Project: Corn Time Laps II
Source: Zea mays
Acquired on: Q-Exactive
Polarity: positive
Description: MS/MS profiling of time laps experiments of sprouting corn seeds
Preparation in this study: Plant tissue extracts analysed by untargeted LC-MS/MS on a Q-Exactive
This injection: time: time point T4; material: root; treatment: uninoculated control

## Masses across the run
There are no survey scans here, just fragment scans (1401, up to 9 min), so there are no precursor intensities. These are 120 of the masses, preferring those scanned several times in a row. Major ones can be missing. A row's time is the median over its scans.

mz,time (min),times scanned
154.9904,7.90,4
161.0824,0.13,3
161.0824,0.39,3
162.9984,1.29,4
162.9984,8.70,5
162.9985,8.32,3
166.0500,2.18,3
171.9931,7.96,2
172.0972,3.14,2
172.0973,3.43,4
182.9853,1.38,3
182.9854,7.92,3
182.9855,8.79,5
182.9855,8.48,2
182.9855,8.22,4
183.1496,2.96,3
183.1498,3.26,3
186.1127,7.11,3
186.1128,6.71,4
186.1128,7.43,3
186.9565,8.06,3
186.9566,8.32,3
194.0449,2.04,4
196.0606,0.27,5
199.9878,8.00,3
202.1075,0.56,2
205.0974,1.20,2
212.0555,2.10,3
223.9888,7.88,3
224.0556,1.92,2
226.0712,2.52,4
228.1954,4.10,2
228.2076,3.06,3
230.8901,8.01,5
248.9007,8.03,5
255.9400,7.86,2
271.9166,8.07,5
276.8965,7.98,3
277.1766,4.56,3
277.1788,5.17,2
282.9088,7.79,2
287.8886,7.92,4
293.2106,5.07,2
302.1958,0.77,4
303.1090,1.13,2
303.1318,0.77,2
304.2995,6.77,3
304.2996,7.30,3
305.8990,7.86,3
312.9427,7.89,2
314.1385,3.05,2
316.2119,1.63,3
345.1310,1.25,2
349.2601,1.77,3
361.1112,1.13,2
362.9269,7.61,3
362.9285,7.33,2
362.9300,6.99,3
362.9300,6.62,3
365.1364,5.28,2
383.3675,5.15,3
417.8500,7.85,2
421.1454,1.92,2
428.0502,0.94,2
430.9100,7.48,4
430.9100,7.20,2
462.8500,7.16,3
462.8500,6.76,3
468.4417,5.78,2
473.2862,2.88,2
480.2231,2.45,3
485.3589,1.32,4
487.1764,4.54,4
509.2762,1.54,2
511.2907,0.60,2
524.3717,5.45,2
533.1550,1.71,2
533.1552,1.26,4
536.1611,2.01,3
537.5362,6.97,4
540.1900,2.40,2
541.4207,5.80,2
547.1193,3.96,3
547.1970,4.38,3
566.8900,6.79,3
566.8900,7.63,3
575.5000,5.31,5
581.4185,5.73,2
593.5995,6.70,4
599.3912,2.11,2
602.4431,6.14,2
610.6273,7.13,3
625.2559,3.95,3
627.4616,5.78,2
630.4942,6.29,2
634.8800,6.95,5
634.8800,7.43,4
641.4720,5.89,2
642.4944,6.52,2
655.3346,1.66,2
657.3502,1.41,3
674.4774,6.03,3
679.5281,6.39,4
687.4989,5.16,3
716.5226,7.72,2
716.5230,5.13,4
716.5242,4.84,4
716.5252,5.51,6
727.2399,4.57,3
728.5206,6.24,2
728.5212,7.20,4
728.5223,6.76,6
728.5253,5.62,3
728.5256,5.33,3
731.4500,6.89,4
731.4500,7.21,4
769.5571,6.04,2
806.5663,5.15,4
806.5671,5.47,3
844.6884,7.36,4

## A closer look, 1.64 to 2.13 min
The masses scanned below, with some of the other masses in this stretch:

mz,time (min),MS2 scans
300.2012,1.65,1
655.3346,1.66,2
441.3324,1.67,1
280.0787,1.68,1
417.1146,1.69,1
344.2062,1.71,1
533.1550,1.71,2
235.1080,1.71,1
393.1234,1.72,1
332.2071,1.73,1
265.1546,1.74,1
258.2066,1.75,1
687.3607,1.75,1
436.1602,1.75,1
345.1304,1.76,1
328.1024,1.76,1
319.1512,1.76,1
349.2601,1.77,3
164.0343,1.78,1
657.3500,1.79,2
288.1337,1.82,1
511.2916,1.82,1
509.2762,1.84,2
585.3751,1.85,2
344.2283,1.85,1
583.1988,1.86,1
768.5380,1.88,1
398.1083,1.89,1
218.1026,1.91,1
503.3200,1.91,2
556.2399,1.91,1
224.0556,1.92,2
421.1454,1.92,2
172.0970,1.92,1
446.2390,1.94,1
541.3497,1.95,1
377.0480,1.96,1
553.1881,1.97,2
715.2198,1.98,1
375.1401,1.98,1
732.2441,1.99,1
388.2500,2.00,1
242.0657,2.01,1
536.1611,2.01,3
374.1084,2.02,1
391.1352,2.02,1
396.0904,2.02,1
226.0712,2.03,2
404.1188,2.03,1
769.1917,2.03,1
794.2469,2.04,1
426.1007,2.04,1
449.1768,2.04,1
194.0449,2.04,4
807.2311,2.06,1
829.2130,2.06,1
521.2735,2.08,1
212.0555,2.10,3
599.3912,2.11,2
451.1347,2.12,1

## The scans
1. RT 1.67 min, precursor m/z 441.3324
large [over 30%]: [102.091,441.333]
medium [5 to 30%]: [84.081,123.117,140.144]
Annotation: Ion C24H45N2O5+, likely [M+H]+ of C24H44N2O5; structure open.
Ranked candidates for C24H44N2O5 [M+H]+:
- CC1(C)CC(OC(=O)CCC(=O)OC2CC(C)(C)N(CCO)C(C)(C)C2)CC(C)(C)N1 (in silico) 0.16
- none of these 0.84
Annotated peaks:
- m/z 84.081 C5H10N+
- m/z 102.091 C5H12NO+
- m/z 123.117 C9H15+
- m/z 140.144 C9H18N+
- m/z 441.333 C24H45N2O5+ (precursor)

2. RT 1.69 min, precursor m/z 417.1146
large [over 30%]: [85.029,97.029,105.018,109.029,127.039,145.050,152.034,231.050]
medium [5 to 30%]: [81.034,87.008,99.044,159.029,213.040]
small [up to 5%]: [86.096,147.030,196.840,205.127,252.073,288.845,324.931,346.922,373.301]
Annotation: Ion C16H21N2O11+, likely [M+NH4]+ of C16H17NO11; structure open.
Annotated peaks:
- m/z 81.034 C5H5O+
- m/z 85.029 C4H5O2+
- m/z 86.096 C5H12N+
- m/z 87.008 C3H3O3+
- m/z 97.029 C5H5O2+
- m/z 99.044 C5H7O2+
- m/z 105.018 C3H5O4+
- m/z 109.029 C6H5O2+
- m/z 127.039 C6H7O3+
- m/z 145.050 C6H9O4+
- m/z 147.030 C5H7O5+
- m/z 152.034 C7H6NO3+
- m/z 159.029 C6H7O5+
- m/z 213.040 C9H9O6+
- m/z 231.050 C9H11O7+ (loss of C7H10N2O4)
- m/z 252.073 C8H14NO8+ (loss of C8H7NO3)

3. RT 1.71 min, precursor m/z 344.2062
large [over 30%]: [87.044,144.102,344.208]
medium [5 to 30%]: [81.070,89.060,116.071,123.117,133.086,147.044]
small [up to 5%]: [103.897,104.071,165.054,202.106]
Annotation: Ion formula probably C17H30NO6+.
Ranked candidates for C17H29NO6 [M+H]+:
- CC(=O)OCCN1C(C)(C)CC(OC(=O)CCC(=O)O)CC1(C)C (in silico) 0.13
- none of these 0.87
Annotated peaks:
- m/z 81.070 C6H9+
- m/z 87.044 C4H7O2+
- m/z 89.060 C4H9O2+
- m/z 104.071 C4H10NO2+
- m/z 116.071 C5H10NO2+
- m/z 123.117 C9H15+
- m/z 133.086 C6H13O3+
- m/z 144.102 C7H14NO2+
- m/z 147.044 C9H7O2+
- m/z 202.106 C9H16NO4+ (loss of C8H14O2)
- m/z 344.208 C17H30NO6+ (precursor)

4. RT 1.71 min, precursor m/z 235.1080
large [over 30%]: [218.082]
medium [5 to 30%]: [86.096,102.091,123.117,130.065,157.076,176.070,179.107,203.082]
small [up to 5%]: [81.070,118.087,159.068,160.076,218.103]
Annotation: Ion formula C12H15N2O3+; adduct and structure open.
Annotated peaks:
- m/z 123.117 C9H15+ (loss of C3N2O3)
- m/z 130.065 C9H8N+ (loss of C3H7NO3)
- m/z 157.076 C10H9N2+ (loss of C2H6O3)
- m/z 176.070 C10H10NO2+ (loss of C2H5NO)
- m/z 179.107 C11H15O2+ (loss of CN2O)
- m/z 203.082 C11H11N2O2+ (loss of CH4O)
- m/z 218.082 C12H12NO3+ (loss of NH3)

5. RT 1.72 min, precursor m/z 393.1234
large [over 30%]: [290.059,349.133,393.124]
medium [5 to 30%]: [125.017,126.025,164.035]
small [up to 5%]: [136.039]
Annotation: Ion C17H21N4O5S+, likely [M+H]+ of C17H20N4O5S; structure open.
Annotated peaks:
- m/z 125.017 C5H5N2S+
- m/z 126.025 C5H6N2S+•
- m/z 164.035 C8H6NO3+
- m/z 290.059 C13H12N3O3S+ (loss of C4H9NO2)
- m/z 349.133 C16H21N4O3S+ (loss of CO2)
- m/z 393.124 C17H21N4O5S+ (precursor)

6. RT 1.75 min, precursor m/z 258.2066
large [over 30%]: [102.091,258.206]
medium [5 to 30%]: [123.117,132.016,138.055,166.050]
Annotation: Ion formula probably C14H28NO3+.
Annotated peaks:
- m/z 102.091 C5H12NO+ (loss of C9H16O2)
- m/z 123.117 C9H15+ (loss of C5H13NO3)
- m/z 258.206 C14H28NO3+ (precursor)

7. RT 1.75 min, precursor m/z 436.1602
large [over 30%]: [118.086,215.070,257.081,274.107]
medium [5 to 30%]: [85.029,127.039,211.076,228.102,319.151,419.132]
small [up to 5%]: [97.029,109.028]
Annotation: Ion C21H26NO9+, likely [M+H]+ of C21H25NO9; structure open.
Ranked candidates for C21H25NO9 [M+H]+:
- NC(Cc1ccc(Oc2ccc(OC3OC(CO)C(O)C(O)C3O)cc2)cc1)C(=O)O (in silico) 0.15
- none of these 0.85
Annotated peaks:
- m/z 85.029 C4H5O2+
- m/z 97.029 C5H5O2+
- m/z 118.086 C5H12NO2+
- m/z 127.039 C6H7O3+
- m/z 211.076 C14H11O2+
- m/z 215.070 C13H11O3+
- m/z 228.102 C14H14NO2+
- m/z 257.081 C15H13O4+ (loss of C6H13NO5)
- m/z 274.107 C15H16NO4+ (loss of C6H10O5)
- m/z 419.132 C21H23O9+ (loss of NH3)

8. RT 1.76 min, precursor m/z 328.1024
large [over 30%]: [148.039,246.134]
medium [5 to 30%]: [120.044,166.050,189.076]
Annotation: Ion C14H18NO8+, likely [M+H]+ of C14H17NO8; structure open.
Ranked candidates for C14H17NO8 [M+H]+:
- HBOA + O-Hex, O=C1Nc2ccccc2OC1OC1OC(CO)C(O)C(O)C1O 0.35
- O=C1Oc2ccccc2NC1OC1OC(CO)C(O)C(O)C1O 0.11
- none of these 0.54
Annotated peaks:
- m/z 120.044 C7H6NO+
- m/z 148.039 C8H6NO2+ (loss of C6H12O6)
- m/z 166.050 C8H8NO3+ (loss of C6H10O5)
- m/z 189.076 C8H13O5+ (loss of C6H5NO3)

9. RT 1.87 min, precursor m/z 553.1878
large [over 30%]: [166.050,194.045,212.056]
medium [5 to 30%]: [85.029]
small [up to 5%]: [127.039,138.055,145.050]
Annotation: Tentatively DIBOA dihexose, COc1ccc2c(c1)OC(OC1OC(CO)C(O)C(OC3OC(CO)C(O)C(O)C3O)C1O)C(=O)N2O or a related isomer (C21H29NO15, [M+NH4]+). Class: Benzoxazines.
Ranked candidates for C21H29NO15 [M+NH4]+:
- DIBOA dihexose, COc1ccc2c(c1)OC(OC1OC(CO)C(O)C(OC3OC(CO)C(O)C(O)C3O)C1O)C(=O)N2O 0.26
- COc1ccc2c(c1)OC(OC1OC(CO)C(O)C(O)C1O)C(=O)N2OC1OC(CO)C(O)C(O)C1O 0.13
- COc1ccc2c(c1)OC(OC1OC(COC3OC(CO)C(O)C(O)C3O)C(O)C(O)C1O)C(=O)N2O (in silico) 0.05
- COc1ccc2c(c1)OC(OC1OC(CO)C(OC3OC(CO)C(O)C(O)C3O)C(O)C1O)C(=O)N2O (in silico) 0.03
- DIMBOA + O-Hex-Hex, COc1ccc2c(c1)OC(OC1OC(CO)C(O)C(O)C1OC1OC(CO)C(O)C(O)C1O)C(=O)N2O (in silico) 0.03
- none of these 0.50
Annotated peaks:
- m/z 85.029 C4H5O2+
- m/z 145.050 C6H9O4+
- m/z 166.050 C8H8NO3+
- m/z 194.045 C9H8NO4+
- m/z 212.056 C9H10NO5+

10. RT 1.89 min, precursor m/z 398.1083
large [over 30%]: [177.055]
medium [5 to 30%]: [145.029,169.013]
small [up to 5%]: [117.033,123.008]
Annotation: Ion C17H20NO10+, likely [M+NH4]+ of C17H16O10; structure open. Class: Cinnamic acids and derivatives.
Ranked candidates for C17H16O10 [M+NH4]+:
- COc1cc(C=CC(=O)OC2C(O)C=C(C(=O)O)OC2C(=O)O)ccc1O (in silico) 0.16
- none of these 0.84
Annotated peaks:
- m/z 145.029 C9H5O2+
- m/z 169.013 C7H5O5+
- m/z 177.055 C10H9O3+

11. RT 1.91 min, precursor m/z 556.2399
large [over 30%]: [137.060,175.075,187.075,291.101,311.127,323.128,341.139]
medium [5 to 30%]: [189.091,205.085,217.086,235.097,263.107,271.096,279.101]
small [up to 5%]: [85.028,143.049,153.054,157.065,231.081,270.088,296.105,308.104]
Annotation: Level 2: C26H34O12 | [M+NH4]+ | COc1cc(C(O)C2COC(c3ccc(OC4OC(CO)C(O)C(O)C4O)c(OC)c3)C2CO)ccc1O The spectrum does not separate it from olivil 4-O-glucopyranoside (COc1cc(CC2(O)COC(c3ccc(OC4OC(CO)C(O)C(O)C4O)c(OC)c3)C2CO)ccc1O). (Lignans, neolignans and related compounds > Lignan glycosides).
Annotated peaks:
- m/z 137.060 C8H9O2+
- m/z 153.054 C8H9O3+
- m/z 157.065 C11H9O+
- m/z 175.075 C11H11O2+
- m/z 187.075 C12H11O2+
- m/z 189.091 C12H13O2+
- m/z 205.085 C12H13O3+
- m/z 217.086 C13H13O3+
- m/z 271.096 C16H15O4+
- m/z 279.101 C18H15O3+
- m/z 291.101 C19H15O3+

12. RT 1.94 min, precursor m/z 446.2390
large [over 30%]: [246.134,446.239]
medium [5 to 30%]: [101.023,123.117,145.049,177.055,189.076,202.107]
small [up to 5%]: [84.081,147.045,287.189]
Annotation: Ranked ion formulas (unconfirmed): C21H36NO9+, score 0.80. Assuming C21H36NO9+: assigned ions: 246.134 C11H20NO5+, 202.107 C9H16NO4+, 189.076 C8H13O5+, 177.055 C10H9O3+, 147.045 C9H7O2+, 145.049 C6H9O4+, 123.117 C9H15+, 101.023 C4H5O3+.

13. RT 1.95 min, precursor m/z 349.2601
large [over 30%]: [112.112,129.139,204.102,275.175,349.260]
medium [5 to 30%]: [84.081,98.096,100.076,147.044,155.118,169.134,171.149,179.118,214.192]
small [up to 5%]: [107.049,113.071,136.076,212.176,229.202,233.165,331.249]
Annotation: Ion formula probably C19H33N4O2+.
Annotated peaks:
- m/z 84.081 C5H10N+
- m/z 98.096 C6H12N+
- m/z 100.076 C5H10NO+
- m/z 107.049 C7H7O+
- m/z 112.112 C7H14N+
- m/z 129.139 C7H17N2+
- m/z 136.076 C8H10NO+
- m/z 147.044 C9H7O2+
- m/z 155.118 C8H15N2O+ (loss of C11H18N2O)
- m/z 169.134 C9H17N2O+ (loss of C10H16N2O)
- m/z 171.149 C9H19N2O+ (loss of C10H14N2O)
- m/z 179.118 C10H15N2O+ (loss of C9H18N2O)
- m/z 204.102 C12H14NO2+ (loss of C7H19N3)
- m/z 212.176 C11H22N3O+ (loss of C8H11NO)
- m/z 214.192 C11H24N3O+ (loss of C8H9NO)
- m/z 229.202 C11H25N4O+ (loss of C8H8O)
- m/z 233.165 C14H21N2O+ (loss of C5H12N2O)
- m/z 275.175 C16H23N2O2+ (loss of C3H10N2)
- m/z 331.249 C19H31N4O+ (loss of H2O)
- m/z 349.260 C19H33N4O2+ (precursor)

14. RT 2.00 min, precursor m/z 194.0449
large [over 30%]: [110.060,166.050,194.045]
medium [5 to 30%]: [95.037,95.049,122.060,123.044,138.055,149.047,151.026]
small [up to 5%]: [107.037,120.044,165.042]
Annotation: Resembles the [M+H]+ spectrum of Coixol (COc1ccc2[nH]c(=O)oc2c1, m/z 166.0499); the precursor differs by +CO. So [M+H]+ of C9H7NO4. The link is tentative.
Annotated peaks:
- m/z 95.049 C6H7O+ (loss of C3HNO3)
- m/z 110.060 C6H8NO+ (loss of C3O3)
- m/z 122.060 C7H8NO+ (loss of C2O3)
- m/z 123.044 C7H7O2+ (loss of C2HNO2)
- m/z 138.055 C7H8NO2+ (loss of C2O2)
- m/z 151.026 C7H5NO3+•
- m/z 166.050 C8H8NO3+ (loss of CO)
- m/z 194.045 C9H8NO4+ (precursor)

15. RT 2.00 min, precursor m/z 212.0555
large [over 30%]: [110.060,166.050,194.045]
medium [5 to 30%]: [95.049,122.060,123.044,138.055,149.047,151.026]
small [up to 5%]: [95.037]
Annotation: Ion formula C9H10NO5+; adduct and structure open.
Annotated peaks:
- m/z 95.049 C6H7O+ (loss of C3H3NO4)
- m/z 110.060 C6H8NO+ (loss of C3H2O4)
- m/z 122.060 C7H8NO+ (loss of C2H2O4)
- m/z 123.044 C7H7O2+ (loss of C2H3NO3)
- m/z 138.055 C7H8NO2+ (loss of C2H2O3)
- m/z 166.050 C8H8NO3+ (loss of CH2O2)
- m/z 194.045 C9H8NO4+ (loss of H2O)

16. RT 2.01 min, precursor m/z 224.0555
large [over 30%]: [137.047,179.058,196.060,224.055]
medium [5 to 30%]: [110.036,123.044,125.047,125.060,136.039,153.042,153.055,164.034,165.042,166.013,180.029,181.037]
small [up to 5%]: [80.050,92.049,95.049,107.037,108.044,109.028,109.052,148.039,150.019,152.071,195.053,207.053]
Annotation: Ion formula C10H10NO5+; adduct and structure open.
Annotated peaks:
- m/z 80.050 C5H6N+ (loss of C5H4O5)
- m/z 92.049 C6H6N+ (loss of C4H4O5)
- m/z 108.044 C6H6NO+ (loss of C4H4O4)
- m/z 110.036 C6H6O2+•
- m/z 123.044 C7H7O2+ (loss of C3H3NO3)
- m/z 125.047 C6H7NO2+•
- m/z 125.060 C7H9O2+ (loss of C3HNO3)
- m/z 136.039 C7H6NO2+ (loss of C3H4O3)
- m/z 137.047 C7H7NO2+•
- m/z 148.039 C8H6NO2+ (loss of C2H4O3)
- m/z 153.042 C7H7NO3+•
- m/z 153.055 C8H9O3+ (loss of C2HNO2)
- m/z 164.034 C8H6NO3+ (loss of C2H4O2)
- m/z 166.013 C7H4NO4+ (loss of C3H6O)
- m/z 179.058 C9H9NO3+•
- m/z 180.029 C8H6NO4+ (loss of C2H4O)
- m/z 181.037 C8H7NO4+•
- m/z 196.060 C9H10NO4+ (loss of CO)
- m/z 224.055 C10H10NO5+ (precursor)

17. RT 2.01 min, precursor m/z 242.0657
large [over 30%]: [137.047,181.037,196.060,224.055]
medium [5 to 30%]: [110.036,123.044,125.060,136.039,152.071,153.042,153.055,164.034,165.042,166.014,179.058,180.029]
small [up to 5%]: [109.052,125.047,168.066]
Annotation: Ion formula C10H12NO6+; adduct and structure open.
Annotated peaks:
- m/z 110.036 C6H6O2+•
- m/z 123.044 C7H7O2+ (loss of C3H5NO4)
- m/z 125.060 C7H9O2+ (loss of C3H3NO4)
- m/z 136.039 C7H6NO2+ (loss of C3H6O4)
- m/z 137.047 C7H7NO2+•
- m/z 152.071 C8H10NO2+ (loss of C2H2O4)
- m/z 153.055 C8H9O3+ (loss of C2H3NO3)
- m/z 164.034 C8H6NO3+ (loss of C2H6O3)
- m/z 166.014 C7H4NO4+ (loss of C3H8O2)
- m/z 168.066 C8H10NO3+ (loss of C2H2O3)
- m/z 179.058 C9H9NO3+•
- m/z 180.029 C8H6NO4+ (loss of C2H6O2)
- m/z 181.037 C8H7NO4+•
- m/z 196.060 C9H10NO4+ (loss of CH2O2)
- m/z 224.055 C10H10NO5+ (loss of H2O)

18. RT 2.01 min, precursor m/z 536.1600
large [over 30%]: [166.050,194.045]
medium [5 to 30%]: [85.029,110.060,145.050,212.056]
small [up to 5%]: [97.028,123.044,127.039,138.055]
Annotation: Elutes with scan 9, and together they fit one molecule, C21H29NO15, as [M+NH4]+ there and [M+H]+ here. So this ion is probably C21H30NO15+.
Annotated peaks:
- m/z 85.029 C4H5O2+
- m/z 110.060 C6H8NO+
- m/z 127.039 C6H7O3+
- m/z 138.055 C7H8NO2+
- m/z 145.050 C6H9O4+
- m/z 166.050 C8H8NO3+
- m/z 194.045 C9H8NO4+
- m/z 212.056 C9H10NO5+

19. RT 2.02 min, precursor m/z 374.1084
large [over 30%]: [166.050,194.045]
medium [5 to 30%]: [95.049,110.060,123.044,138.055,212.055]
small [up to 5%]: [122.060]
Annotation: C15H19NO10, [M+H]+: DIMBOA + O-Hex or an isomer (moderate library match). COc1ccc2c(c1)OC(OC1OC(CO)C(O)C(O)C1O)C(=O)N2O.
Annotated peaks:
- m/z 95.049 C6H7O+
- m/z 110.060 C6H8NO+
- m/z 122.060 C7H8NO+
- m/z 138.055 C7H8NO2+
- m/z 166.050 C8H8NO3+
- m/z 194.045 C9H8NO4+ (loss of C6H12O6)
- m/z 212.055 C9H10NO5+ (loss of C6H10O5)

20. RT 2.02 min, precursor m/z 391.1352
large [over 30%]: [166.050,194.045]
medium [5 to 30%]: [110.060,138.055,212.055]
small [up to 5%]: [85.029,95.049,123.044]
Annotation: Appears at about the same time as scan 19, and together they fit one molecule, C15H19NO10, as [M+H]+ there and [M+NH4]+ here. [M+NH4]+ of C15H19NO10: DIMBOA + O-Hex, COc1ccc2c(c1)OC(OC1OC(CO)C(O)C(O)C1O)C(=O)N2O, or an isomer much like it. Class: Organooxygen compounds.
Annotated peaks:
- m/z 110.060 C6H8NO+
- m/z 123.044 C7H7O2+
- m/z 138.055 C7H8NO2+
- m/z 166.050 C8H8NO3+
- m/z 194.045 C9H8NO4+ (loss of C6H15NO6)
- m/z 212.055 C9H10NO5+ (loss of C6H13NO5)

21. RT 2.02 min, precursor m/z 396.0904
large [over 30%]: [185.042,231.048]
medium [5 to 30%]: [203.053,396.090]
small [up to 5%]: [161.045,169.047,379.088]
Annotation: Comes out with scan 20, and together they fit one molecule, C15H19NO10, as [M+NH4]+ there and [M+Na]+ here. [M+Na]+ of C15H19NO10; probably DIMBOA + O-Hex, COc1ccc2c(c1)OC(OC1OC(CO)C(O)C(O)C1O)C(=O)N2O or a near isomer.
Annotated peaks:
- m/z 185.042 C6H10NaO5+
- m/z 203.053 C6H12NaO6+ (loss of C9H7NO4)
- m/z 231.048 C7H12NaO7+ (loss of C8H7NO3)
- m/z 396.090 C15H19NNaO10+ (precursor)

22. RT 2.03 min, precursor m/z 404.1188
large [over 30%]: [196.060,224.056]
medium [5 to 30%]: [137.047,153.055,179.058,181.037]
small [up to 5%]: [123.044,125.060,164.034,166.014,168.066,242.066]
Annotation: Tentatively COc1ccc2c(c1OC)OC(OC1OC(CO)C(O)C(O)C1O)C(=O)N2O or a related isomer (C16H21NO11, [M+H]+). Class: Organooxygen compounds.
Annotated peaks:
- m/z 137.047 C7H7NO2+•
- m/z 153.055 C8H9O3+
- m/z 181.037 C8H7NO4+•
- m/z 196.060 C9H10NO4+
- m/z 224.056 C10H10NO5+ (loss of C6H12O6)

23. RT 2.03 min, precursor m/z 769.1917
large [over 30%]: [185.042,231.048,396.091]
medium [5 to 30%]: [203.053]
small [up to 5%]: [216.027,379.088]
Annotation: Appears at about the same time as scan 20, and together they fit one molecule, C15H19NO10, as [M+NH4]+ there and [2M+Na]+ here. So this ion is probably C30H38N2NaO20+.
Annotated peaks:
- m/z 185.042 C6H10NaO5+
- m/z 203.053 C6H12NaO6+
- m/z 216.027 C9H7NNaO4+
- m/z 231.048 C7H12NaO7+

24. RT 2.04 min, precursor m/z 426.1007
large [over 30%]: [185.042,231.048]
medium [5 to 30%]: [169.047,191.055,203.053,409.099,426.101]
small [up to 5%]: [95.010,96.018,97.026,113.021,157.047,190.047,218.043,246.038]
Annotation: Comes out with scan 22, and together they fit one molecule, C16H21NO11, as [M+H]+ there and [M+Na]+ here. So this ion is probably C16H21NNaO11+.
Ranked candidates for C16H21NO11 [M+Na]+:
- COc1ccc2c(c1OC)OC(OC1OC(CO)C(O)C(O)C1O)C(=O)N2O 0.46
- COc1ccc2c(c1)OC(O)(C1(O)C(O)OC(CO)C(O)C1O)C(=O)N2OC 0.05
- COc1cc2c(cc1OC)N(O)C(=O)C(OC1OC(CO)C(O)C(O)C1O)O2 (in silico) 0.04
- COc1c(CO)ccc2c1OC(OC1OC(CO)C(O)C(O)C1O)C(=O)N2O 0.04
- none of these 0.41
Annotated peaks:
- m/z 169.047 C6H10NaO4+
- m/z 185.042 C6H10NaO5+
- m/z 191.055 C7H11O6+
- m/z 203.053 C6H12NaO6+
- m/z 231.048 C7H12NaO7+ (loss of C9H9NO4)
- m/z 246.038 C10H9NNaO5+ (loss of C6H12O6)
- m/z 426.101 C16H21NNaO11+ (precursor)

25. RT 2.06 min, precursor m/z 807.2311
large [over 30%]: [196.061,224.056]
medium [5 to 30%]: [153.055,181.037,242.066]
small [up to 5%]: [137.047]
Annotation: Comes out with scan 22, and the two masses fit one molecule, C16H21NO11, as [M+H]+ there and [2M+H]+ here. So this ion is probably C32H43N2O22+.
Annotated peaks:
- m/z 153.055 C8H9O3+
- m/z 181.037 C8H7NO4+•
- m/z 196.061 C9H10NO4+
- m/z 224.056 C10H10NO5+
- m/z 242.066 C10H12NO6+

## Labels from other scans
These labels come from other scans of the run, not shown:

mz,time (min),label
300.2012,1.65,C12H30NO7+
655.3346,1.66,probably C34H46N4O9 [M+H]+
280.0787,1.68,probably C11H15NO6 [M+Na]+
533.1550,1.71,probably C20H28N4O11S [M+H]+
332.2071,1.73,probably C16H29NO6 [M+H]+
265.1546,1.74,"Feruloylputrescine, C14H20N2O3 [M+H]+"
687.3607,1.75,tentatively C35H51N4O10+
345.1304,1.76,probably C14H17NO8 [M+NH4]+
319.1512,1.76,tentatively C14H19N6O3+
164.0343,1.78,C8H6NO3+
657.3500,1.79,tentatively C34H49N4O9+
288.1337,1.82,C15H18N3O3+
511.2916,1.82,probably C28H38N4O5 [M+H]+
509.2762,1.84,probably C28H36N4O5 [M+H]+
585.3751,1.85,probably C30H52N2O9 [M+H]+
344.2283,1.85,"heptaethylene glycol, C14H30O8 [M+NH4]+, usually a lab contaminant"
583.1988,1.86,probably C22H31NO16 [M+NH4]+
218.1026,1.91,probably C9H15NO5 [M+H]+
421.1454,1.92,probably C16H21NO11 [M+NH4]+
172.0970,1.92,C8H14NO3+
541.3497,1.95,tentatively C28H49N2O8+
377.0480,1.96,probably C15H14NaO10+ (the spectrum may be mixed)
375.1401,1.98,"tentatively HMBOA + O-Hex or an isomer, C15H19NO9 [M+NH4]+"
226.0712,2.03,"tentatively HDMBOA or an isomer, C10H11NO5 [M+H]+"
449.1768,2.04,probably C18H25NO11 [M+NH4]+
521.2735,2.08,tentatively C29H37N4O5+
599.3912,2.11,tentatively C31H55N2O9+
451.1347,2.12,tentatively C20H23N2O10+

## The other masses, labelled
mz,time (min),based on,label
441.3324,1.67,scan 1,probably C24H44N2O5 [M+H]+
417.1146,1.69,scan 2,probably C16H17NO11 [M+NH4]+
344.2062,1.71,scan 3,tentatively C17H30NO6+
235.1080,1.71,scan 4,C12H15N2O3+
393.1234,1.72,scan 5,probably C17H20N4O5S [M+H]+
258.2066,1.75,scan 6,tentatively C14H28NO3+
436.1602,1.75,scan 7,probably C21H25NO9 [M+H]+
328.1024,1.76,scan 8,probably C14H17NO8 [M+H]+
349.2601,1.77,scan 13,tentatively C19H33N4O2+
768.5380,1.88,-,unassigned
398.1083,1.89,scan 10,probably C17H16O10 [M+NH4]+
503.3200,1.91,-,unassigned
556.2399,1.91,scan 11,"putatively COc1cc(C(O)C2COC(c3ccc(OC4OC(CO)C(O)C(O)C4O)c(OC)c3)C2CO)ccc1O or an isomer, C26H34O12 [M+NH4]+"
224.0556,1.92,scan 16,C10H10NO5+
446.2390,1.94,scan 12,unassigned
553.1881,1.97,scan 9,"tentatively DIBOA dihexose or an isomer, C21H29NO15 [M+NH4]+"
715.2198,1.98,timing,probably [2M+H]+ of the molecule that gives 375.1401 (tentatively HMBOA + O-Hex or an isomer)
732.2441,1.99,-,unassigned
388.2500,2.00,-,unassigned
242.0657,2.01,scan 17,C10H12NO6+
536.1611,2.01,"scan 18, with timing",probably [M+H]+ of the molecule that gives 553.1881 (tentatively DIBOA dihexose or an isomer)
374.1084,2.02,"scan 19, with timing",probably [M+H]+ of the molecule that gives 391.1352 (DIMBOA + O-Hex or an isomer)
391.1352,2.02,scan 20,"DIMBOA + O-Hex or an isomer, C15H19NO10 [M+NH4]+"
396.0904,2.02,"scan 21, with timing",probably [M+Na]+ of the molecule that gives 391.1352 (DIMBOA + O-Hex or an isomer)
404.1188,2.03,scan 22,"tentatively COc1ccc2c(c1OC)OC(OC1OC(CO)C(O)C(O)C1O)C(=O)N2O or an isomer, C16H21NO11 [M+H]+"
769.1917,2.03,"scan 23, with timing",probably [2M+Na]+ of the molecule that gives 391.1352 (DIMBOA + O-Hex or an isomer)
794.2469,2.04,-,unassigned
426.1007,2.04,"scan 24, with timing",probably [M+Na]+ of the molecule that gives 404.1188 (C16H21NO11)
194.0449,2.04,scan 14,probably C9H7NO4 [M+H]+
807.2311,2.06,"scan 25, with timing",probably [2M+H]+ of the molecule that gives 404.1188 (C16H21NO11)
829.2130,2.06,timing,probably [2M+Na]+ of the molecule that gives 404.1188 (C16H21NO11)
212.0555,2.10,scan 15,C9H10NO5+

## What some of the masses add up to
- At 1.97 min, 2 masses probably come from one molecule, tentatively DIBOA dihexose or an isomer (C21H29NO15): 553.1881 [M+NH4]+ and 536.1611 [M+H]+.
- At 1.98 min, 2 masses probably come from one molecule, tentatively HMBOA + O-Hex or an isomer (C15H19NO9): 375.1401 [M+NH4]+ and 715.2198 [2M+H]+.
- At 2.02 min, 4 masses probably come from one molecule, DIMBOA + O-Hex or an isomer (C15H19NO10): 391.1352 [M+NH4]+, 374.1084 [M+H]+, 396.0904 [M+Na]+ and 769.1917 [2M+Na]+.
- At 2.03 min, 4 masses probably come from one molecule, tentatively COc1ccc2c(c1OC)OC(OC1OC(CO)C(O)C(O)C1O)C(=O)N2O or an isomer (C16H21NO11): 404.1188 [M+H]+, 426.1007 [M+Na]+, 807.2311 [2M+H]+ and 829.2130 [2M+Na]+.